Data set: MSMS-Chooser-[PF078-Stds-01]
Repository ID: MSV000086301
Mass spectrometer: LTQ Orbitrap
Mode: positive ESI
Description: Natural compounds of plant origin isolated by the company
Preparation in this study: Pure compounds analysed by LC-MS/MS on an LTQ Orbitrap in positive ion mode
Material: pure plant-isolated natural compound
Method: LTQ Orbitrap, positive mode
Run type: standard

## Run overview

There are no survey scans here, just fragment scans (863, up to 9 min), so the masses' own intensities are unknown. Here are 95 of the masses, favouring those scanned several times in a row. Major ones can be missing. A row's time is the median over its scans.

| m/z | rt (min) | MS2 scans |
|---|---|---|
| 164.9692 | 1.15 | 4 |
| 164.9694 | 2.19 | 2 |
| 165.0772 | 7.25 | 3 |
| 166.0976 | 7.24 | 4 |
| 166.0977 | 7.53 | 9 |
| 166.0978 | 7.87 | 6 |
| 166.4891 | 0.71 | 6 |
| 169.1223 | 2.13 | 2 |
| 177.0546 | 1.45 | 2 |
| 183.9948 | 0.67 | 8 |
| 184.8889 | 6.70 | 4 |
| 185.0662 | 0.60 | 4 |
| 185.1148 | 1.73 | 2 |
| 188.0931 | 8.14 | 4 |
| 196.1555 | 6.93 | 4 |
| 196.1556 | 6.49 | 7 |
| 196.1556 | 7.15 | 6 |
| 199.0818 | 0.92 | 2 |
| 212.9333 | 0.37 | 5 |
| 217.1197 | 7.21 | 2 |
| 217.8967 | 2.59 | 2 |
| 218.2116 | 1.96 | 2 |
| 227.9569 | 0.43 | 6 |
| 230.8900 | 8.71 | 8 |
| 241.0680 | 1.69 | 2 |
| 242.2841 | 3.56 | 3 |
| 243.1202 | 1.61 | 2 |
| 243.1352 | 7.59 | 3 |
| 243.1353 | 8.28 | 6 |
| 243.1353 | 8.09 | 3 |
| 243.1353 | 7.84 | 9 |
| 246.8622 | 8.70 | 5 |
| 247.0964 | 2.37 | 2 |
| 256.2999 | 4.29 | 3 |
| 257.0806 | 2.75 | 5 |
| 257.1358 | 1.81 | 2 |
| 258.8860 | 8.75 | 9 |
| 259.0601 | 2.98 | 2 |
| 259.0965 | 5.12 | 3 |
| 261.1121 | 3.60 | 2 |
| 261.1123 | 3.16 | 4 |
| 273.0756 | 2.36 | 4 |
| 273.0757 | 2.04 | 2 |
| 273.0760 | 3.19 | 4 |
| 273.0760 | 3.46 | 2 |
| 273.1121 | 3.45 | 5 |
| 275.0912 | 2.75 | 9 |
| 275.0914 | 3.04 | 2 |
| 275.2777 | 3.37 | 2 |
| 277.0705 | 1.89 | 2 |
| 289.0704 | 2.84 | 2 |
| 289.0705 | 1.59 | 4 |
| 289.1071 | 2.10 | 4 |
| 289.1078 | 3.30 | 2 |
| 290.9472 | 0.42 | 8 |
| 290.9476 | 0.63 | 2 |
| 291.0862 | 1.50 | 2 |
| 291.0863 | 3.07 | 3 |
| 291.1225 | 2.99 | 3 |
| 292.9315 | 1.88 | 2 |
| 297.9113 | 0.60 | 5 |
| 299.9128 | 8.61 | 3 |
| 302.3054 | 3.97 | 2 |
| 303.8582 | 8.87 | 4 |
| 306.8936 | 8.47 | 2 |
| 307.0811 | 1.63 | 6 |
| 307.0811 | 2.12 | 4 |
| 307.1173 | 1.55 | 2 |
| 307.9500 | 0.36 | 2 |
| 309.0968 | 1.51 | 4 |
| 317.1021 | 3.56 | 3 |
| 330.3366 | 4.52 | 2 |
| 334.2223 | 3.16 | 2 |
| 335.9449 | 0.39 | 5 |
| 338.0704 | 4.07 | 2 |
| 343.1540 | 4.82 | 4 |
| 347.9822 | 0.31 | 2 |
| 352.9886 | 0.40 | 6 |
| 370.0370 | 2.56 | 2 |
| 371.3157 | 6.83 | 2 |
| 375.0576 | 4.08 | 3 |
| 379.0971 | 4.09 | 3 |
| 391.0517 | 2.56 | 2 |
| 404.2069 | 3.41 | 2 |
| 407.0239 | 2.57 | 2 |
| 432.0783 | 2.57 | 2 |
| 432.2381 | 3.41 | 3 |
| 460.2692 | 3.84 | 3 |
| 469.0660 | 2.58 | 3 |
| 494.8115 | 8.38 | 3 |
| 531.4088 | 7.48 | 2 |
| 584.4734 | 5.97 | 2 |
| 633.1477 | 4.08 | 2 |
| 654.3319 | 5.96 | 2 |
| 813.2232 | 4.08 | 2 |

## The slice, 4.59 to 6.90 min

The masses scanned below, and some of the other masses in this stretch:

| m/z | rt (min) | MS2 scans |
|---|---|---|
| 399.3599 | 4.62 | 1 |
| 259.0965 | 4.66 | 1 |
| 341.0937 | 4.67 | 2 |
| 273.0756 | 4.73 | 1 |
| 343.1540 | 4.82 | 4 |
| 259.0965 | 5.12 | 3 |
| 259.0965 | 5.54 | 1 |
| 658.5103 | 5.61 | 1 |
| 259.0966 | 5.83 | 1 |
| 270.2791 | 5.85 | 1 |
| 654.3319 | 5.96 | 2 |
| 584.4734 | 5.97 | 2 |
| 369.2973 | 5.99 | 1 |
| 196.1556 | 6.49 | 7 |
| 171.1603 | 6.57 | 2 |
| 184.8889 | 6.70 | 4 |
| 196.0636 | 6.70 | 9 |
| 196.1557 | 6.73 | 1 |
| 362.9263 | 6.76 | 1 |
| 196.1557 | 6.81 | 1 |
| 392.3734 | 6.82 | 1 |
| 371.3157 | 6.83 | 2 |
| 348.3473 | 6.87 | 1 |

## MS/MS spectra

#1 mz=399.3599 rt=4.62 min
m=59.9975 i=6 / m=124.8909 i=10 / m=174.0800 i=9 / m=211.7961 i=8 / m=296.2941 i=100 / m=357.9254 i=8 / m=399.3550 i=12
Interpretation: [M+H]+ of C23H46N2O3; a weak lead is pendecamaine, CCCCCCCCCCCCCCCC(=O)NCCC[N+](C)(C)CC(=O)[O-] or something close to it.
Peak formulas, by exact mass:
- 296.2941 = C19H38NO+ loss of C4H9NO2
- 399.3550 = precursor

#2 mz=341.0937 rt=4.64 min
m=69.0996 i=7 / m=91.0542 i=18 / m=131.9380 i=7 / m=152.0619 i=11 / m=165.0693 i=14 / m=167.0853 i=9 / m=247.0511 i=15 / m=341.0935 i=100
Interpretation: Likely formula C19H17O4P ([M+H]+, ion C19H18O4P+).
Possible structures for C19H17O4P [M+H]+ (probability):
- (4-methylphenyl) diphenyl phosphate, Cc1ccc(OP(=O)(Oc2ccccc2)Oc2ccccc2)cc1: 14%
- Diphenylcresyl phosphate, Cc1ccccc1OP(=O)(Oc1ccccc1)Oc1ccccc1: 8%
- none of these: 78%
Peak formulas, by exact mass:
- 91.0542 = C7H7+
- 152.0619 = C12H8+•
- 165.0693 = C13H9+ loss of C6H9O4P
- 167.0853 = C13H11+ loss of C6H7O4P
- 247.0511 = C13H12O3P+ loss of C6H6O
- 341.0935 = precursor

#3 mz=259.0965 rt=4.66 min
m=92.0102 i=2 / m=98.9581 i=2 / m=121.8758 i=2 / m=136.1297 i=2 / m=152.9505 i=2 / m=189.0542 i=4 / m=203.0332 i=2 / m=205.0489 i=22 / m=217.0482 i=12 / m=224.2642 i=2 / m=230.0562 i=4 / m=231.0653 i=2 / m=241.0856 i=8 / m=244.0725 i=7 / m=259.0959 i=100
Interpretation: [M+H]+ of C15H14O4; a weak lead is Ptaeroxylin, CC1=CCc2c(cc3oc(C)cc(=O)c3c2O)OC1 or something close to it.
Possible structures for C15H14O4 [M+H]+ (probability):
- Ptaeroxylin, CC1=CCc2c(cc3oc(C)cc(=O)c3c2O)OC1: 49%
- 5-hydroxy-2,2,8-trimethylpyrano[3,2-g]chromen-6-one, Cc1cc(=O)c2c(O)c3c(cc2o1)OC(C)(C)C=C3: 5%
- C=C(C)C1Cc2c(cc3oc(C)cc(=O)c3c2O)O1 (in silico): 3%
- none of these: 43%
Peak formulas, by exact mass:
- 189.0542 = C11H9O3+ loss of C4H6O
- 203.0332 = C11H7O4+ loss of C4H8
- 205.0489 = C11H9O4+ loss of C4H6
- 217.0482 = C12H9O4+ loss of C3H6
- 230.0562 = C13H10O4+•
- 231.0653 = C13H11O4+ loss of C2H4
- 241.0856 = C15H13O3+ loss of H2O
- 244.0725 = C14H12O4+•
- 259.0959 = precursor

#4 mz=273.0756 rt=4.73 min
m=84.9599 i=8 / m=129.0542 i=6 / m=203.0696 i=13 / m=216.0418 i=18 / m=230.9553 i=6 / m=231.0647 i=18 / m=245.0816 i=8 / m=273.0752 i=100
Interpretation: Likely formula C15H12O5 ([M+H]+, ion C15H13O5+).
Peak formulas, by exact mass:
- 203.0696 = C12H11O3+ loss of C3H2O2
- 216.0418 = C12H8O4+•
- 231.0647 = C13H11O4+ loss of C2H2O
- 245.0816 = C14H13O4+ loss of CO
- 273.0752 = precursor

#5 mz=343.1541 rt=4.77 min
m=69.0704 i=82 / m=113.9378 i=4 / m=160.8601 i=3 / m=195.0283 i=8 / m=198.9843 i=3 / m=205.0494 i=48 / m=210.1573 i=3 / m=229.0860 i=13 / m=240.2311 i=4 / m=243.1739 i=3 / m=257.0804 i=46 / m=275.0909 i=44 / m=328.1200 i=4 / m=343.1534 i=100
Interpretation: The ion is C20H23O5+.
Peak formulas, by exact mass:
- 69.0704 = C5H9+
- 195.0283 = C9H7O5+ loss of C11H16
- 205.0494 = C11H9O4+ loss of C9H14O
- 229.0860 = C14H13O3+ loss of C6H10O2
- 243.1739 = C17H23O+ loss of C3O4
- 257.0804 = C15H13O4+ loss of C5H10O
- 275.0909 = C15H15O5+ loss of C5H8
- 343.1534 = precursor

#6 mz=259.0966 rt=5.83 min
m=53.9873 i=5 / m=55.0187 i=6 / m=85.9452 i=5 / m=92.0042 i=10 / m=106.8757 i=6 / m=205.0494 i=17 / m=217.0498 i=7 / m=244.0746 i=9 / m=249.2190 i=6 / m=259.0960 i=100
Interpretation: Tentatively Ptaeroxylin, CC1=CCc2c(cc3oc(C)cc(=O)c3c2O)OC1 (C15H14O4, [M+H]+).
Possible structures for C15H14O4 [M+H]+ (probability):
- Ptaeroxylin, CC1=CCc2c(cc3oc(C)cc(=O)c3c2O)OC1: 57%
- CC1=CCc2c(cc(O)c3c(=O)cc(C)oc23)OC1: 4%
- none of these: 39%
Peak formulas, by exact mass:
- 55.0187 = C3H3O+
- 205.0494 = C11H9O4+ loss of C4H6
- 217.0498 = C12H9O4+ loss of C3H6
- 244.0746 = C14H12O4+•
- 259.0960 = precursor

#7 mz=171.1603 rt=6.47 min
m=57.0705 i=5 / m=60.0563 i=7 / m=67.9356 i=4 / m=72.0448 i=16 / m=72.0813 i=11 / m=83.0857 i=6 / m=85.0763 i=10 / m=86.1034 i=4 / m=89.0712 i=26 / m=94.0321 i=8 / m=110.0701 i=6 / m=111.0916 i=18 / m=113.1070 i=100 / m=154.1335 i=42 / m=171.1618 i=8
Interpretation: Likely formula C8H18N4 ([M+H]+, ion C8H19N4+).
Peak formulas, by exact mass:
- 57.0705 = C4H9+ loss of C4H10N4
- 72.0813 = C4H10N+ loss of C4H9N3
- 83.0857 = C6H11+ loss of C2H8N4
- 85.0763 = C4H9N2+ loss of C4H10N2
- 111.0916 = C6H11N2+ loss of C2H8N2
- 113.1070 = C6H13N2+ loss of C2H6N2
- 154.1335 = C8H16N3+ loss of NH3
- 171.1618 = precursor

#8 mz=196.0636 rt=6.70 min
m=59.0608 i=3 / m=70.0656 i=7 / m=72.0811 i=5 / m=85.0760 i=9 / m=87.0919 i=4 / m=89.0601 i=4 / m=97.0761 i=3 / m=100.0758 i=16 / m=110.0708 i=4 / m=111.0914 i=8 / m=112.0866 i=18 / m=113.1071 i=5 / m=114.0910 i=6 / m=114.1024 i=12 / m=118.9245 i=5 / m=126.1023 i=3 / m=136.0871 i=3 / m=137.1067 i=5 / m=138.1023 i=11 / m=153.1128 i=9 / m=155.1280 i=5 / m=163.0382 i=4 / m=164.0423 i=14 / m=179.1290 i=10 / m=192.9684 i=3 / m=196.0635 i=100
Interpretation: Tentative composition C6H14NO4S+.

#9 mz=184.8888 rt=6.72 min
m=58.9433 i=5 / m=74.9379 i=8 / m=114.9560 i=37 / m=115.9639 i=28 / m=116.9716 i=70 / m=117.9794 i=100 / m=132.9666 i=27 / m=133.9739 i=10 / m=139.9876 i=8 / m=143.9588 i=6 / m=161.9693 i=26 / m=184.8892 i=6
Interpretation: Reads as inorganic or metal-containing ion.

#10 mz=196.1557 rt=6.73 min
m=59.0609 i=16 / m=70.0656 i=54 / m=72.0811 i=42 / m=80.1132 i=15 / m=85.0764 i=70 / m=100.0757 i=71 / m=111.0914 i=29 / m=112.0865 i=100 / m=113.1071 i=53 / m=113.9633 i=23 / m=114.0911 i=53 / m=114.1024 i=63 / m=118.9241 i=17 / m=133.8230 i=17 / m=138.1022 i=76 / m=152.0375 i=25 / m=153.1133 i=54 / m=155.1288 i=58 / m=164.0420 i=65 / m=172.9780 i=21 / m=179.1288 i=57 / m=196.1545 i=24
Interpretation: The ion is C9H18N5+.
Peak formulas, by exact mass:
- 59.0609 = C2H7N2+ loss of C7H11N3
- 70.0656 = C4H8N+ loss of C5H10N4
- 72.0811 = C4H10N+ loss of C5H8N4
- 85.0764 = C4H9N2+ loss of C5H9N3
- 111.0914 = C6H11N2+ loss of C3H7N3
- 112.0865 = C5H10N3+ loss of C4H8N2
- 113.1071 = C6H13N2+ loss of C3H5N3
- 114.1024 = C5H12N3+ loss of C4H6N2
- 138.1022 = C7H12N3+ loss of C2H6N2
- 153.1133 = C7H13N4+ loss of C2H5N
- 155.1288 = C7H15N4+ loss of C2H3N
- 179.1288 = C9H15N4+ loss of NH3
- 196.1545 = precursor

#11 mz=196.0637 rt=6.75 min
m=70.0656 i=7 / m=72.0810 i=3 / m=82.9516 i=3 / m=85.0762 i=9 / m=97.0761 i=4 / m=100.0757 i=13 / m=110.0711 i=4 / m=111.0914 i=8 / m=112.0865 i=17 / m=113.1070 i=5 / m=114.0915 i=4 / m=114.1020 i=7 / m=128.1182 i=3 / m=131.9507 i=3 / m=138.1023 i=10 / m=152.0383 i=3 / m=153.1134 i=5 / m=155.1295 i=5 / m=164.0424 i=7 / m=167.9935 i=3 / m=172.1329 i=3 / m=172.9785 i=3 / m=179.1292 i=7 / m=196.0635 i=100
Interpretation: Tentative composition C6H14NO4S+.

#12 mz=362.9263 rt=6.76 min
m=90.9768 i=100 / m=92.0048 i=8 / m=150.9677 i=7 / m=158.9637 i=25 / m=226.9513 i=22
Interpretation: Reads as salt cluster ion.

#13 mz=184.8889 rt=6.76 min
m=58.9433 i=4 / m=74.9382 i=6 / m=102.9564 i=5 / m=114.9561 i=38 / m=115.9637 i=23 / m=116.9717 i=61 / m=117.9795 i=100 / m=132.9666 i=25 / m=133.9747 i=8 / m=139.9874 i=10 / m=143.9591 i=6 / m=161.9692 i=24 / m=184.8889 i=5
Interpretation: Reads as inorganic or metal-containing ion.

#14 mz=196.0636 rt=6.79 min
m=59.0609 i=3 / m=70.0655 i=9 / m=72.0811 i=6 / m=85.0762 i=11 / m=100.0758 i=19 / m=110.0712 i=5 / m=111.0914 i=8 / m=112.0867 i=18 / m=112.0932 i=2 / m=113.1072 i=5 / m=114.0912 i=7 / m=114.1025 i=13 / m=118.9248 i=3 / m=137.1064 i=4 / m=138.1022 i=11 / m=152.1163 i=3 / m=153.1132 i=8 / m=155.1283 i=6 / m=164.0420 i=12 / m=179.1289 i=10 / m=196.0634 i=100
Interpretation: Likely MES, O=S(=O)(O)CCN1CCOCC1 (C6H13NO4S, [M+H]+).

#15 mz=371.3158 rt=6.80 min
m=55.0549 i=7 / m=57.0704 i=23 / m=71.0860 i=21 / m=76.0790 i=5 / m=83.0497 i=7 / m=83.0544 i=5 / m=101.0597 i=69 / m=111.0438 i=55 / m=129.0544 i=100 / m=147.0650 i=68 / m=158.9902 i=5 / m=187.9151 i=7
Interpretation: [M+H]+, C22H42O4, CCCCC(CC)COC(=O)CCCCC(=O)OCC(CC)CCCC, Di(2-ethylhexyl) adipate [level 2]. Class: Lipids and lipid-like molecules / Fatty Acyls.
Peak formulas, by exact mass:
- 55.0549 = C4H7+
- 57.0704 = C4H9+ (piece *CCCC)
- 71.0860 = C5H11+
- 83.0497 = C5H7O+
- 101.0597 = C5H9O2+
- 111.0438 = C6H7O2+
- 129.0544 = C6H9O3+
- 147.0650 = C6H11O4+

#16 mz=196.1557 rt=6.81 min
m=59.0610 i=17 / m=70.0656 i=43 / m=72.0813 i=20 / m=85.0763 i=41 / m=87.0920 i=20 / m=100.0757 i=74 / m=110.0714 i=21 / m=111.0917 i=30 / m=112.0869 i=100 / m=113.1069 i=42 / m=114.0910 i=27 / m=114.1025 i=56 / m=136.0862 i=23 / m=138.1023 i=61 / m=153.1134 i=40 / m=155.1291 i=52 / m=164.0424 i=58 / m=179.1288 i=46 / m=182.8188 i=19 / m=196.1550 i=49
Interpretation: The ion is C9H18N5+.
Peak formulas, by exact mass:
- 59.0610 = C2H7N2+ loss of C7H11N3
- 70.0656 = C4H8N+ loss of C5H10N4
- 72.0813 = C4H10N+ loss of C5H8N4
- 85.0763 = C4H9N2+ loss of C5H9N3
- 87.0920 = C4H11N2+ loss of C5H7N3
- 110.0714 = C5H8N3+ loss of C4H10N2
- 111.0917 = C6H11N2+ loss of C3H7N3
- 112.0869 = C5H10N3+ loss of C4H8N2
- 113.1069 = C6H13N2+ loss of C3H5N3
- 114.1025 = C5H12N3+ loss of C4H6N2
- 136.0862 = C7H10N3+ loss of C2H8N2
- 138.1023 = C7H12N3+ loss of C2H6N2
- 153.1134 = C7H13N4+ loss of C2H5N
- 155.1291 = C7H15N4+ loss of C2H3N
- 179.1288 = C9H15N4+ loss of NH3
- 196.1550 = precursor

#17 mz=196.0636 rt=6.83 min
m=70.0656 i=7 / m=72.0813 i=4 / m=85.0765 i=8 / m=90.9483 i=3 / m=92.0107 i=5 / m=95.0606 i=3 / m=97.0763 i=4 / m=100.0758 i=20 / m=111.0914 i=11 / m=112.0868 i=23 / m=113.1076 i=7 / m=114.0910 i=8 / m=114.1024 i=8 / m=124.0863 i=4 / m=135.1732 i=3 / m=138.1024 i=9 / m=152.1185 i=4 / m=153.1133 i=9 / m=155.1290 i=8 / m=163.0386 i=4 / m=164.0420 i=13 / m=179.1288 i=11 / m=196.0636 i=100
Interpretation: Tentative composition C6H14NO4S+.

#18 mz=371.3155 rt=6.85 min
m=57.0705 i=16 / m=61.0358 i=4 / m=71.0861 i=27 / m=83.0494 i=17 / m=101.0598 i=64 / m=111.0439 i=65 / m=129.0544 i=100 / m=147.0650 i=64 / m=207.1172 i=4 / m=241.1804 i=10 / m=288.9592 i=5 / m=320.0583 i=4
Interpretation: Putatively Di(2-ethylhexyl) adipate (C22H42O4, [M+H]+): C(=O)(CCCCC(=O)OCC(CC)CCCC)OCC(CC)CCCC. Class: Lipids and lipid-like molecules / Fatty Acyls.
Peak formulas, by exact mass:
- 57.0705 = C4H9+ (piece *CCCC)
- 71.0861 = C5H11+
- 83.0494 = C5H7O+
- 101.0598 = C5H9O2+
- 111.0439 = C6H7O2+
- 129.0544 = C6H9O3+
- 147.0650 = C6H11O4+
- 241.1804 = C14H25O3+ (piece *C(=O)CCCCC(=O)OCC(CC)CCCC)

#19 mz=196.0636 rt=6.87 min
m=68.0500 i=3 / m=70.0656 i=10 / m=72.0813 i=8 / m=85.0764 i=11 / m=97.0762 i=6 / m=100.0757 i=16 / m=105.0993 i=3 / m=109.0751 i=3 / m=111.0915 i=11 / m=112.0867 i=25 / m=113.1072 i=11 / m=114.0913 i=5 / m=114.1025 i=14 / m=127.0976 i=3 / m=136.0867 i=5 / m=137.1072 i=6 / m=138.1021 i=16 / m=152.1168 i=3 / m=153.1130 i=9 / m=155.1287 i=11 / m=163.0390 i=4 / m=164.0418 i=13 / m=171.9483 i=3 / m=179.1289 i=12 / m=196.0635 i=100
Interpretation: Tentative composition C6H14NO4S+.

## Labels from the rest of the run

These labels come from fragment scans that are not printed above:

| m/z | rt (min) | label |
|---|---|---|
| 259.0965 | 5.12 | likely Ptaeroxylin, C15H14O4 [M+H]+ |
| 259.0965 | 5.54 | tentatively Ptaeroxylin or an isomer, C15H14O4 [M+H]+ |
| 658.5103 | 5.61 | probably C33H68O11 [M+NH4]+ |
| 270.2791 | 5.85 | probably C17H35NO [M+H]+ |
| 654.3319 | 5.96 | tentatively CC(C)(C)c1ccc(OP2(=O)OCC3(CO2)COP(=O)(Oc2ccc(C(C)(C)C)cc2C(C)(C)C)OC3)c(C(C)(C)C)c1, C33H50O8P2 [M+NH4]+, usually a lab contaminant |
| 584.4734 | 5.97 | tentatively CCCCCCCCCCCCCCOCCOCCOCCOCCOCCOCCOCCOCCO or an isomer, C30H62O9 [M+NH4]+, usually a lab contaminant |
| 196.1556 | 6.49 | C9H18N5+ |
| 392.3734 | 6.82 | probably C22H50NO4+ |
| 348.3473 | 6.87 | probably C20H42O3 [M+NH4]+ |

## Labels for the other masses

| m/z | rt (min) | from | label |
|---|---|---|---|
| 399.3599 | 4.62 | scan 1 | tentatively pendecamaine or an isomer, C23H46N2O3 [M+H]+, usually a lab contaminant |
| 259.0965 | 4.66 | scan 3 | tentatively Ptaeroxylin or an isomer, C15H14O4 [M+H]+ |
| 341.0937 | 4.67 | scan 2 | probably C19H17O4P [M+H]+ |
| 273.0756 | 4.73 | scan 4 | probably C15H12O5 [M+H]+ |
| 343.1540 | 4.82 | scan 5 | C20H23O5+ |
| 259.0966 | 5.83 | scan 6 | tentatively Ptaeroxylin, C15H14O4 [M+H]+ |
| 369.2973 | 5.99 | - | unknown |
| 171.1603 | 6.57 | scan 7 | probably C8H18N4 [M+H]+ |
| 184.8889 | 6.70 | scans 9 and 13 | probably an inorganic or metal-containing ion |
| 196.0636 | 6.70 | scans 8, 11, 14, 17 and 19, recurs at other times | likely MES, C6H13NO4S [M+H]+, usually a lab contaminant (perhaps background, or a peak's tail) |
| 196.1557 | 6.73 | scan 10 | C9H18N5+ |
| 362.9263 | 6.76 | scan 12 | probably a salt cluster ion |
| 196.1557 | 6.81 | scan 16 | C9H18N5+ |
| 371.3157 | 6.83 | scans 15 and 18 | putatively Di(2-ethylhexyl) adipate, C22H42O4 [M+H]+, usually a lab contaminant |